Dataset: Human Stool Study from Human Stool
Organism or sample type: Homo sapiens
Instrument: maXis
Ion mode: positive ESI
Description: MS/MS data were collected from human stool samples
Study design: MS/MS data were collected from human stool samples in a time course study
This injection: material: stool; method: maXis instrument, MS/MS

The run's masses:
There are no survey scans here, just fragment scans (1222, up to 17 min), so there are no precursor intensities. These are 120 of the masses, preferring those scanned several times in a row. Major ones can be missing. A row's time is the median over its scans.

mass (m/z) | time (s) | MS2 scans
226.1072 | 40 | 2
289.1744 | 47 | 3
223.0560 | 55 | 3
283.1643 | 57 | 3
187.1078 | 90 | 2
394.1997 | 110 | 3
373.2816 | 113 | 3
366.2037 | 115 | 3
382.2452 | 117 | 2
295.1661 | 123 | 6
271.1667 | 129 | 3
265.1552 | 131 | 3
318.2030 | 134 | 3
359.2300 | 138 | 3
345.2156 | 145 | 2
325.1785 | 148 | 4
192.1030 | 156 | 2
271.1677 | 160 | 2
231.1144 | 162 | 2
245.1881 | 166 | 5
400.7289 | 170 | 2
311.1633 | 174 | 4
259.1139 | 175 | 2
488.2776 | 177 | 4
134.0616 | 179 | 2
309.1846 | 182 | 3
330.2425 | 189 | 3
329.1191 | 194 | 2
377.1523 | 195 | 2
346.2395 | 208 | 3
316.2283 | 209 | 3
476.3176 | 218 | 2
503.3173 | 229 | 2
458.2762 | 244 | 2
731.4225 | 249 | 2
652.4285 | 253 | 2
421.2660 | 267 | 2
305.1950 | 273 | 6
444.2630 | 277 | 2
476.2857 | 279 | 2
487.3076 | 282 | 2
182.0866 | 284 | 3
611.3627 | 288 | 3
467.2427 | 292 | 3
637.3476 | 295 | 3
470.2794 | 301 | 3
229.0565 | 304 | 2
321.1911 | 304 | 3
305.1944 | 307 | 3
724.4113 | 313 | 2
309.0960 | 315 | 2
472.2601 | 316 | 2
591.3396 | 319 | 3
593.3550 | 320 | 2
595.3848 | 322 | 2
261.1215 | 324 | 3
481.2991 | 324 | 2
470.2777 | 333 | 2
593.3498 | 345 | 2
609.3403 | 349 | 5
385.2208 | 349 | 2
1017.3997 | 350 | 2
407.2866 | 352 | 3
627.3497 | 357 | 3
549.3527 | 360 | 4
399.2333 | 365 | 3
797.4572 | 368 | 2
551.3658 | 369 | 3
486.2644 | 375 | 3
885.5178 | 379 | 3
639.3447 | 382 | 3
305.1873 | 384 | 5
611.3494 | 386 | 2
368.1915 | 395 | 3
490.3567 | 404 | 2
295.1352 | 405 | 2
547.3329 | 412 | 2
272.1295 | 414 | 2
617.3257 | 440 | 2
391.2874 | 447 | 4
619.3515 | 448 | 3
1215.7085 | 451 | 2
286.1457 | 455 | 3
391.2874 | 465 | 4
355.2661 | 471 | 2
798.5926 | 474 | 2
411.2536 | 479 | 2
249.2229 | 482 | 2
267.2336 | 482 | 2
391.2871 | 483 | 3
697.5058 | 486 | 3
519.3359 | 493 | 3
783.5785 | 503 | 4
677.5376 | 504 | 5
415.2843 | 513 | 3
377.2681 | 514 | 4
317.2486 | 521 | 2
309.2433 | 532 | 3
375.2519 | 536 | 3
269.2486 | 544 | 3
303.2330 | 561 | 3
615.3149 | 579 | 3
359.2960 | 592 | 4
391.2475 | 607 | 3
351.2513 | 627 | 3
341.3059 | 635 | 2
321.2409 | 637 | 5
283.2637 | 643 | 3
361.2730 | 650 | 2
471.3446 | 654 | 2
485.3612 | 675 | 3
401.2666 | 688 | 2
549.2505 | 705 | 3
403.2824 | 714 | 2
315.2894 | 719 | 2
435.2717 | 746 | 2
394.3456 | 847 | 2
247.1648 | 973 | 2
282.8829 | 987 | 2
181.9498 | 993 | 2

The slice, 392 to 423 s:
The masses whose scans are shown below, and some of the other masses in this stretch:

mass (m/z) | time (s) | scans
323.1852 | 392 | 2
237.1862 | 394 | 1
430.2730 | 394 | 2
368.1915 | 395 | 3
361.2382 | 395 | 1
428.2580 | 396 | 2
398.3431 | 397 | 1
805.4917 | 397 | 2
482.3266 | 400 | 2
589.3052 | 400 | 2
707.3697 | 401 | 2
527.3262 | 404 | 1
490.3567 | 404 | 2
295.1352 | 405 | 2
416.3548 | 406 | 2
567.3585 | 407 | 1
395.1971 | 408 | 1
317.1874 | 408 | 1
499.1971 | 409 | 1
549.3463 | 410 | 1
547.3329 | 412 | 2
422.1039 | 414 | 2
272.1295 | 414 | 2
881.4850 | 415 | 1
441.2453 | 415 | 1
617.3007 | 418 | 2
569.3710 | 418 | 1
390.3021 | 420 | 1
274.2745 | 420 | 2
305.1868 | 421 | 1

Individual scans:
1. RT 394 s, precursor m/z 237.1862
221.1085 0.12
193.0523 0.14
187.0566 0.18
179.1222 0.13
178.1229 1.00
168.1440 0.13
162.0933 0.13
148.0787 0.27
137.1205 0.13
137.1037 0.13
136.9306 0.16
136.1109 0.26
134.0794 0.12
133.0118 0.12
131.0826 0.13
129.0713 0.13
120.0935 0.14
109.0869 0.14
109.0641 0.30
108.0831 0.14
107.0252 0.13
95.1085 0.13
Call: Tentative composition C15H25O2+. Much of the strong signal is not assigned to this ion.

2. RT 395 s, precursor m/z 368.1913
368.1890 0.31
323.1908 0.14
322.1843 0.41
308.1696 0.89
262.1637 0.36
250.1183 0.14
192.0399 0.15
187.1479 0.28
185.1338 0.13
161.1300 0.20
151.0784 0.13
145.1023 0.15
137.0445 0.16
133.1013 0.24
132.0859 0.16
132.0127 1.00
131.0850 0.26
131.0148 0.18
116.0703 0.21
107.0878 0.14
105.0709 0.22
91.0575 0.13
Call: Likely formula C19H29NO4S ([M+H]+, ion C19H30NO4S+). This scan alone may not settle the call.
Assigned peaks:
  368.1890 = C19H30NO4S+ (precursor)
  323.1908 = C18H29NO2S+•
  322.1843 = C18H28NO2S+ loss of CH2O2
  308.1696 = C17H26NO2S+ loss of C2H4O2
  262.1637 = C16H24NS+
  250.1183 = C14H18O4+•
  187.1479 = C14H19+
  185.1338 = C14H17+
  151.0784 = C6H15O2S+
  145.1023 = C11H13+
  133.1013 = C10H13+
  131.0850 = C10H11+
  116.0703 = C5H10NO2+
  105.0709 = C8H9+
  91.0575 = C4H11S+

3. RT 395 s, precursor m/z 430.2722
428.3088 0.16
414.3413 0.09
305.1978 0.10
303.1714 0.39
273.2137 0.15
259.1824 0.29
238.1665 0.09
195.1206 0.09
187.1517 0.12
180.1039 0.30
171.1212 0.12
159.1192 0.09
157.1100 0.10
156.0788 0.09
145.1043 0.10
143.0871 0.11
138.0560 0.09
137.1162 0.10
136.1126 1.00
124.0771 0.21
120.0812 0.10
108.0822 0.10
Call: By mass alone: 138.0560 C7H8NO2+, 136.1126 C9H14N+, 120.0812 C8H10N+. Formula: undetermined. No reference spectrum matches.

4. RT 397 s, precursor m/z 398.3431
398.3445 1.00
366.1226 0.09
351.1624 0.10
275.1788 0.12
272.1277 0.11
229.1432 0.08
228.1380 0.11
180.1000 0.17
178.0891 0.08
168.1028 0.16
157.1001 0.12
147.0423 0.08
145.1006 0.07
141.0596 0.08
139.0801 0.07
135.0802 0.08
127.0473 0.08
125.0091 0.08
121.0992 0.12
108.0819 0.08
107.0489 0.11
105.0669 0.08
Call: Ion formula C27H44NO+; adduct and structure open. This scan alone may not settle the call.

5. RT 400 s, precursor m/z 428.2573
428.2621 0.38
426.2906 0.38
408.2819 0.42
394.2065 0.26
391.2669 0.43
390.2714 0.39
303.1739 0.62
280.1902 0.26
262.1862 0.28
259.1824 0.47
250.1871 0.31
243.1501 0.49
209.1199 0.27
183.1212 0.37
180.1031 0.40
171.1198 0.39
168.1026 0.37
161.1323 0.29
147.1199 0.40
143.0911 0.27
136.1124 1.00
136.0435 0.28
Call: By mass alone: 161.1323 C12H17+, 136.1124 C9H14N+. Formula: undetermined. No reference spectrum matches.

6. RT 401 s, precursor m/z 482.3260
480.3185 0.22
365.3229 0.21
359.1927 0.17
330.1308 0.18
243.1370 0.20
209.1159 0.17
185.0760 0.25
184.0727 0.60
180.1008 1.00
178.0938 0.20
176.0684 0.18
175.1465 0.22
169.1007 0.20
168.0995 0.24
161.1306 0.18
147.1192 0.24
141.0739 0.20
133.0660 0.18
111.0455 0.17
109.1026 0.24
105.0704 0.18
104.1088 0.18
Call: Tentative composition C23H49NO7P+. This spectrum alone may not be enough to confirm it.

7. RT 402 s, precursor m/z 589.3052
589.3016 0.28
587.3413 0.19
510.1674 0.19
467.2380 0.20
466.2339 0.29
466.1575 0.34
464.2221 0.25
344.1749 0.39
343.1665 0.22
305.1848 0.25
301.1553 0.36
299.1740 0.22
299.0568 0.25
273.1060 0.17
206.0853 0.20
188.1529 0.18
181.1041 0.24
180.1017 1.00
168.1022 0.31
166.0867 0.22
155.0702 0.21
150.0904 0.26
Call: Tentative composition C33H41N4O6+.
Assigned peaks:
  589.3016 = C33H41N4O6+ (precursor)
  466.2339 = C26H32N3O5+
  464.2221 = C31H30NO3+
  344.1749 = C22H22N3O+
  343.1665 = C19H23N2O4+
  305.1848 = C17H25N2O3+
  301.1553 = C17H21N2O3+
  299.1740 = C18H23N2O2+
  206.0853 = C14H10N2+•
  180.1017 = C10H14NO2+
  168.1022 = C9H14NO2+
  166.0867 = C9H12NO2+
  155.0702 = C8H11O3+
Possible structures for C33H40N4O6 [M+H]+ (probability):
  C=CC1=C(C)C(CC2=NC(=Cc3[nH]c(CC4NC(=O)C(C)=C4CC)c(C)c3CCC(=O)O)C(CCC(=O)O)=C2C)NC1=O 0.32
  CCC1=C(C)C(=Cc2[nH]c(Cc3[nH]c(C=C4NC(=O)C(C)=C4CC)c(C)c3CCC(=O)O)c(CCC(=O)O)c2C)NC1=O 0.03
  not listed 0.65

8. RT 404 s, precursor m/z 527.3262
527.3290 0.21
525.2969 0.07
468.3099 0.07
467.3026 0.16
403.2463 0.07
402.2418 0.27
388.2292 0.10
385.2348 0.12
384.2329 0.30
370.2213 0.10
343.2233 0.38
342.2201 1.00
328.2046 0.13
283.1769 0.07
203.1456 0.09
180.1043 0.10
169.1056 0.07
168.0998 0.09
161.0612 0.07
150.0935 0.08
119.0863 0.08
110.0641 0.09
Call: Tentative composition C29H43N4O5+.
Assigned peaks:
  527.3290 = C29H43N4O5+ (precursor)
  467.3026 = C27H39N4O3+ loss of C2H4O2
  388.2292 = C26H30NO2+
  384.2329 = C27H30NO+
  283.1769 = C13H23N4O3+
  119.0863 = C9H11+

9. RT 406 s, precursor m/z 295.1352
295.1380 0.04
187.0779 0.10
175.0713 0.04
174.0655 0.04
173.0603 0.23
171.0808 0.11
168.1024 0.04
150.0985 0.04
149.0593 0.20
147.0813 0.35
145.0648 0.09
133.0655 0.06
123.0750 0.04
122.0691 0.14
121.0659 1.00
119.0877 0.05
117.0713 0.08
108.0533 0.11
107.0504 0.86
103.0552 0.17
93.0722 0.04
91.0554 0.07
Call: Likely formula C19H18O3 ([M+H]+, ion C19H19O3+).
Assigned peaks:
  173.0603 = C11H9O2+
  171.0808 = C12H11O+
  149.0593 = C9H9O2+
  147.0813 = C10H11O+
  145.0648 = C10H9O+
  133.0655 = C9H9O+
  121.0659 = C8H9O+
  107.0504 = C7H7O+
  103.0552 = C8H7+
  91.0554 = C7H7+

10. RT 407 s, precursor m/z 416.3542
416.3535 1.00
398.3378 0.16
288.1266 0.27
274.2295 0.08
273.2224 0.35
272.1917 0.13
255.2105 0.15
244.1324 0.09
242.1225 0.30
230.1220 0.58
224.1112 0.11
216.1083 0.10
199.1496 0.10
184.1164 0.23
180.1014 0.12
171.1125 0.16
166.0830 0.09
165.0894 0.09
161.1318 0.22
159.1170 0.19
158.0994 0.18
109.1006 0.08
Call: Tentative composition C27H46NO2+.

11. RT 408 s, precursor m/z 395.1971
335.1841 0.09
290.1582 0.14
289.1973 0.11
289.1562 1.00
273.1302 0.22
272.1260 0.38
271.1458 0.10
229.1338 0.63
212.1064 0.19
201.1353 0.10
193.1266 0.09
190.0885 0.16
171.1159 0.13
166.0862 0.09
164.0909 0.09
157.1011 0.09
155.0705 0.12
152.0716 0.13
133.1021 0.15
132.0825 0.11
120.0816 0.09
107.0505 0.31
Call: Tentative composition C23H27N2O4+.
Assigned peaks:
  289.1973 = C22H25+
  289.1562 = C16H21N2O3+
  271.1458 = C16H19N2O2+
  229.1338 = C14H17N2O+
  212.1064 = C14H14NO+
  171.1159 = C13H15+
  166.0862 = C9H12NO2+
  164.0909 = C6H14NO4+
  157.1011 = C12H13+
  155.0705 = C8H11O3+
  152.0716 = C8H10NO2+
  133.1021 = C10H13+
  120.0816 = C8H10N+

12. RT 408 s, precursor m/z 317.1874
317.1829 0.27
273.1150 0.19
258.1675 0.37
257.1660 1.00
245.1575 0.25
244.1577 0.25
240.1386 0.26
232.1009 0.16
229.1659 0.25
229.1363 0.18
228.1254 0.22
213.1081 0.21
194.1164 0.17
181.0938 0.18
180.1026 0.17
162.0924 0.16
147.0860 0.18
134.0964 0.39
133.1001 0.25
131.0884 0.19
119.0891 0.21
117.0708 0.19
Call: Likely formula C18H24N2O3 ([M+H]+, ion C18H25N2O3+).

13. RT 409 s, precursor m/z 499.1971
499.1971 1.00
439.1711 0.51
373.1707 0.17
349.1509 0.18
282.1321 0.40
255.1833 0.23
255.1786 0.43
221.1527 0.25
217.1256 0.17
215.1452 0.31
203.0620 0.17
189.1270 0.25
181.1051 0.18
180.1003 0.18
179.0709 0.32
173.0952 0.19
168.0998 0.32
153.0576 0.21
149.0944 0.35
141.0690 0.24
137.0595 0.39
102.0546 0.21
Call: Tentative composition C25H32NaO9+. This scan alone may not settle the call.

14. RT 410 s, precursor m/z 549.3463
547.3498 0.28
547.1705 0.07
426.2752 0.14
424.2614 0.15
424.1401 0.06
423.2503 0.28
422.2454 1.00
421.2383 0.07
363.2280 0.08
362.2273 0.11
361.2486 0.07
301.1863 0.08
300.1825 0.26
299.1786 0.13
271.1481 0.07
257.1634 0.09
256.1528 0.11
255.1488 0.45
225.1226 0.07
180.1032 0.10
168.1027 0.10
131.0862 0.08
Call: By mass alone: 131.0862 C10H11+. Formula: undetermined. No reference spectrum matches.

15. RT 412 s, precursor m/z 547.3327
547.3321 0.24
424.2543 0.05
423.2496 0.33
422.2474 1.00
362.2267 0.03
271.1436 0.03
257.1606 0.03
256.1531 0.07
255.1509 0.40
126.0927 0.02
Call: Likely formula C32H42N4O4 ([M+H]+, ion C32H43N4O4+). Likely class: Tetrapyrroles and derivatives.
Assigned peaks:
  547.3321 = C32H43N4O4+ (precursor)
  422.2474 = C30H32NO+
  255.1509 = C16H19N2O+

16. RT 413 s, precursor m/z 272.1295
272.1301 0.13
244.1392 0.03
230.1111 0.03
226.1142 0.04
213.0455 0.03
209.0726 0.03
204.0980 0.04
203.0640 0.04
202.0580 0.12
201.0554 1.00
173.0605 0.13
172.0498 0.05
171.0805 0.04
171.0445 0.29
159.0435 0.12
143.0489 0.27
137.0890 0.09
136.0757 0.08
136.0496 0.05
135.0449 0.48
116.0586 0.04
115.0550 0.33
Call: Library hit: Piperyline; C16H17NO3; [M+H]+; O=C(C=CC=Cc1ccc2c(c1)OCO2)N1CCCC1.
Assigned peaks:
  272.1301 = C16H18NO3+ (precursor)
  201.0554 = C12H9O3+ loss of C4H9N
  173.0605 = C11H9O2+ loss of C5H9NO
  171.0445 = C11H7O2+
  159.0435 = C10H7O2+
  143.0489 = C10H7O+
  136.0757 = C8H10NO+
  135.0449 = C8H7O2+
  115.0550 = C9H7+

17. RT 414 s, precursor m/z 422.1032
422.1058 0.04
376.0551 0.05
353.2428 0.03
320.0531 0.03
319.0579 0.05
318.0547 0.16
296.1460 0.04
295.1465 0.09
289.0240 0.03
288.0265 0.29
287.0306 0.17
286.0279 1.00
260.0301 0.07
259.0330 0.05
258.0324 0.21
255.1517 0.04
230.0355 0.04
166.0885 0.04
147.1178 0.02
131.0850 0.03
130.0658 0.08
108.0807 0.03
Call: Likely O-Des[2-aminoethyl]-O-carboxymethyl dehydroamlodipine, CCOC(=O)c1c(COCC(=O)O)nc(C)c(C(=O)OC)c1-c1ccccc1Cl (C20H20ClNO7, [M+H]+).
Assigned peaks:
  318.0547 = C16H13ClNO4+
  288.0265 = C11H11ClNO6+
  286.0279 = C15H9ClNO3+
  258.0324 = C14H9ClNO2+
  130.0658 = C9H8N+
Possible structures for C20H20ClNO7 [M+H]+ (probability):
  O-Des[2-aminoethyl]-O-carboxymethyl dehydroamlodipine, CCOC(=O)c1c(COCC(=O)O)nc(C)c(C(=O)OC)c1-c1ccccc1Cl 0.85
  not listed 0.15

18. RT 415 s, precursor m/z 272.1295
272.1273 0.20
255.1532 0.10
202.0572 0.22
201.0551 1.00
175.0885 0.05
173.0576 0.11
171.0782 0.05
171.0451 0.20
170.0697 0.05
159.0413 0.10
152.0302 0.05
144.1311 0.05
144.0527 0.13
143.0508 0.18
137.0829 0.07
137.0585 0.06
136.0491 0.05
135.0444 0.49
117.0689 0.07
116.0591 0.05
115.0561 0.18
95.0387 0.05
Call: Ion formula C16H18NO3+; adduct and structure open. This scan alone may not settle the call.
Assigned peaks:
  272.1273 = C16H18NO3+ (precursor)
  201.0551 = C12H9O3+ loss of C4H9N
  171.0451 = C11H7O2+
  135.0444 = C8H7O2+
  117.0689 = C9H9+

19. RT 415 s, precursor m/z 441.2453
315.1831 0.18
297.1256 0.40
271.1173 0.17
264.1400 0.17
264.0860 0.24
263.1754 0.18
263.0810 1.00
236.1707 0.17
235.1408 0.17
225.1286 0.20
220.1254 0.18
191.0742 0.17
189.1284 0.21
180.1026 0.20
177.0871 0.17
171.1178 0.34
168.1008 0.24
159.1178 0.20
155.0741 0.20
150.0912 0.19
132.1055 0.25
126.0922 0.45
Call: By mass alone: 171.1178 C13H15+, 159.1178 C12H15+, 126.0922 C7H12NO+. Formula: undetermined. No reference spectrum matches.

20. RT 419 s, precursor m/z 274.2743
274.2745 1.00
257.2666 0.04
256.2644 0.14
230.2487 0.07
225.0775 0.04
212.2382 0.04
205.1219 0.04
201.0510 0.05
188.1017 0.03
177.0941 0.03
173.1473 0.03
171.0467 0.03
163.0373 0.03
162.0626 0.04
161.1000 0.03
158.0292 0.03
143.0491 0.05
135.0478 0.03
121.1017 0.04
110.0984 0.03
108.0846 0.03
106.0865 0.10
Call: Ion formula C16H36NO2+; adduct and structure open.

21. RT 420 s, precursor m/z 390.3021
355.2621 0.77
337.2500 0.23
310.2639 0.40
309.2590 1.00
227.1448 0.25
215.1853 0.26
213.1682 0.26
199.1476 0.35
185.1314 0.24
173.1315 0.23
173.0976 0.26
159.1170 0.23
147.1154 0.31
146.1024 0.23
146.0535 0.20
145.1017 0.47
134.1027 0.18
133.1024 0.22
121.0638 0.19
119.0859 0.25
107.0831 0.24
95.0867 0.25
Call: Tentative composition C24H40NO3+.

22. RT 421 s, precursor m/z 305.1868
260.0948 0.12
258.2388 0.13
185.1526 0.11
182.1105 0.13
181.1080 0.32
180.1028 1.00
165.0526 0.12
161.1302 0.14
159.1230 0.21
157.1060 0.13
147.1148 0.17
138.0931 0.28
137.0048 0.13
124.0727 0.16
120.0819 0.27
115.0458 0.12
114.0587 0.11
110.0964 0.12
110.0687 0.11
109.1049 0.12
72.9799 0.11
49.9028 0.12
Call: Tentative composition C17H25N2O3+. Much of the strong signal is not assigned to this ion.

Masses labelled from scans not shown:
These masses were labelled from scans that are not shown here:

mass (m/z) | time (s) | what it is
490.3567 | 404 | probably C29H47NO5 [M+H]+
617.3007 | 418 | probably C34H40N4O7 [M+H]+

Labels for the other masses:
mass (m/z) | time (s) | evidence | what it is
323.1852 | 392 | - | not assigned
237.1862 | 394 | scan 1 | tentatively C15H25O2+ (the spectrum may be mixed)
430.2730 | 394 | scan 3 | not assigned
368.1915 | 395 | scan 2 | probably C19H29NO4S [M+H]+
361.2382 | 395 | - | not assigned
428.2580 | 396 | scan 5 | not assigned
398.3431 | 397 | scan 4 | probably C27H44NO+
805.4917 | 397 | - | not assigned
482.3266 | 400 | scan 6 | tentatively C23H49NO7P+
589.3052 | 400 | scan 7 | tentatively C33H41N4O6+
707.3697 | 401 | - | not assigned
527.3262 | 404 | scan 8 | tentatively C29H43N4O5+
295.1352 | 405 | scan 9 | probably C19H18O3 [M+H]+
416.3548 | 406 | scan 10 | tentatively C27H46NO2+
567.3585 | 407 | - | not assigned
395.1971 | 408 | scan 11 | tentatively C23H27N2O4+
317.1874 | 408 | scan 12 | probably C18H24N2O3 [M+H]+
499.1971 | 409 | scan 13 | tentatively C25H32NaO9+
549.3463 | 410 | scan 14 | not assigned
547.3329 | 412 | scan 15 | probably C32H42N4O4 [M+H]+
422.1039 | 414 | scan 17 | likely O-Des[2-aminoethyl]-O-carboxymethyl dehydroamlodipine, C20H20ClNO7 [M+H]+
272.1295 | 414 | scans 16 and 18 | putatively Piperyline, C16H17NO3 [M+H]+
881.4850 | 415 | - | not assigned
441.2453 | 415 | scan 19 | not assigned
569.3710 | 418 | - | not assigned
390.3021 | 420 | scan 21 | tentatively C24H40NO3+
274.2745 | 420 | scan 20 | probably C16H36NO2+
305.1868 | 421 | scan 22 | tentatively C17H25N2O3+ (the spectrum may be mixed)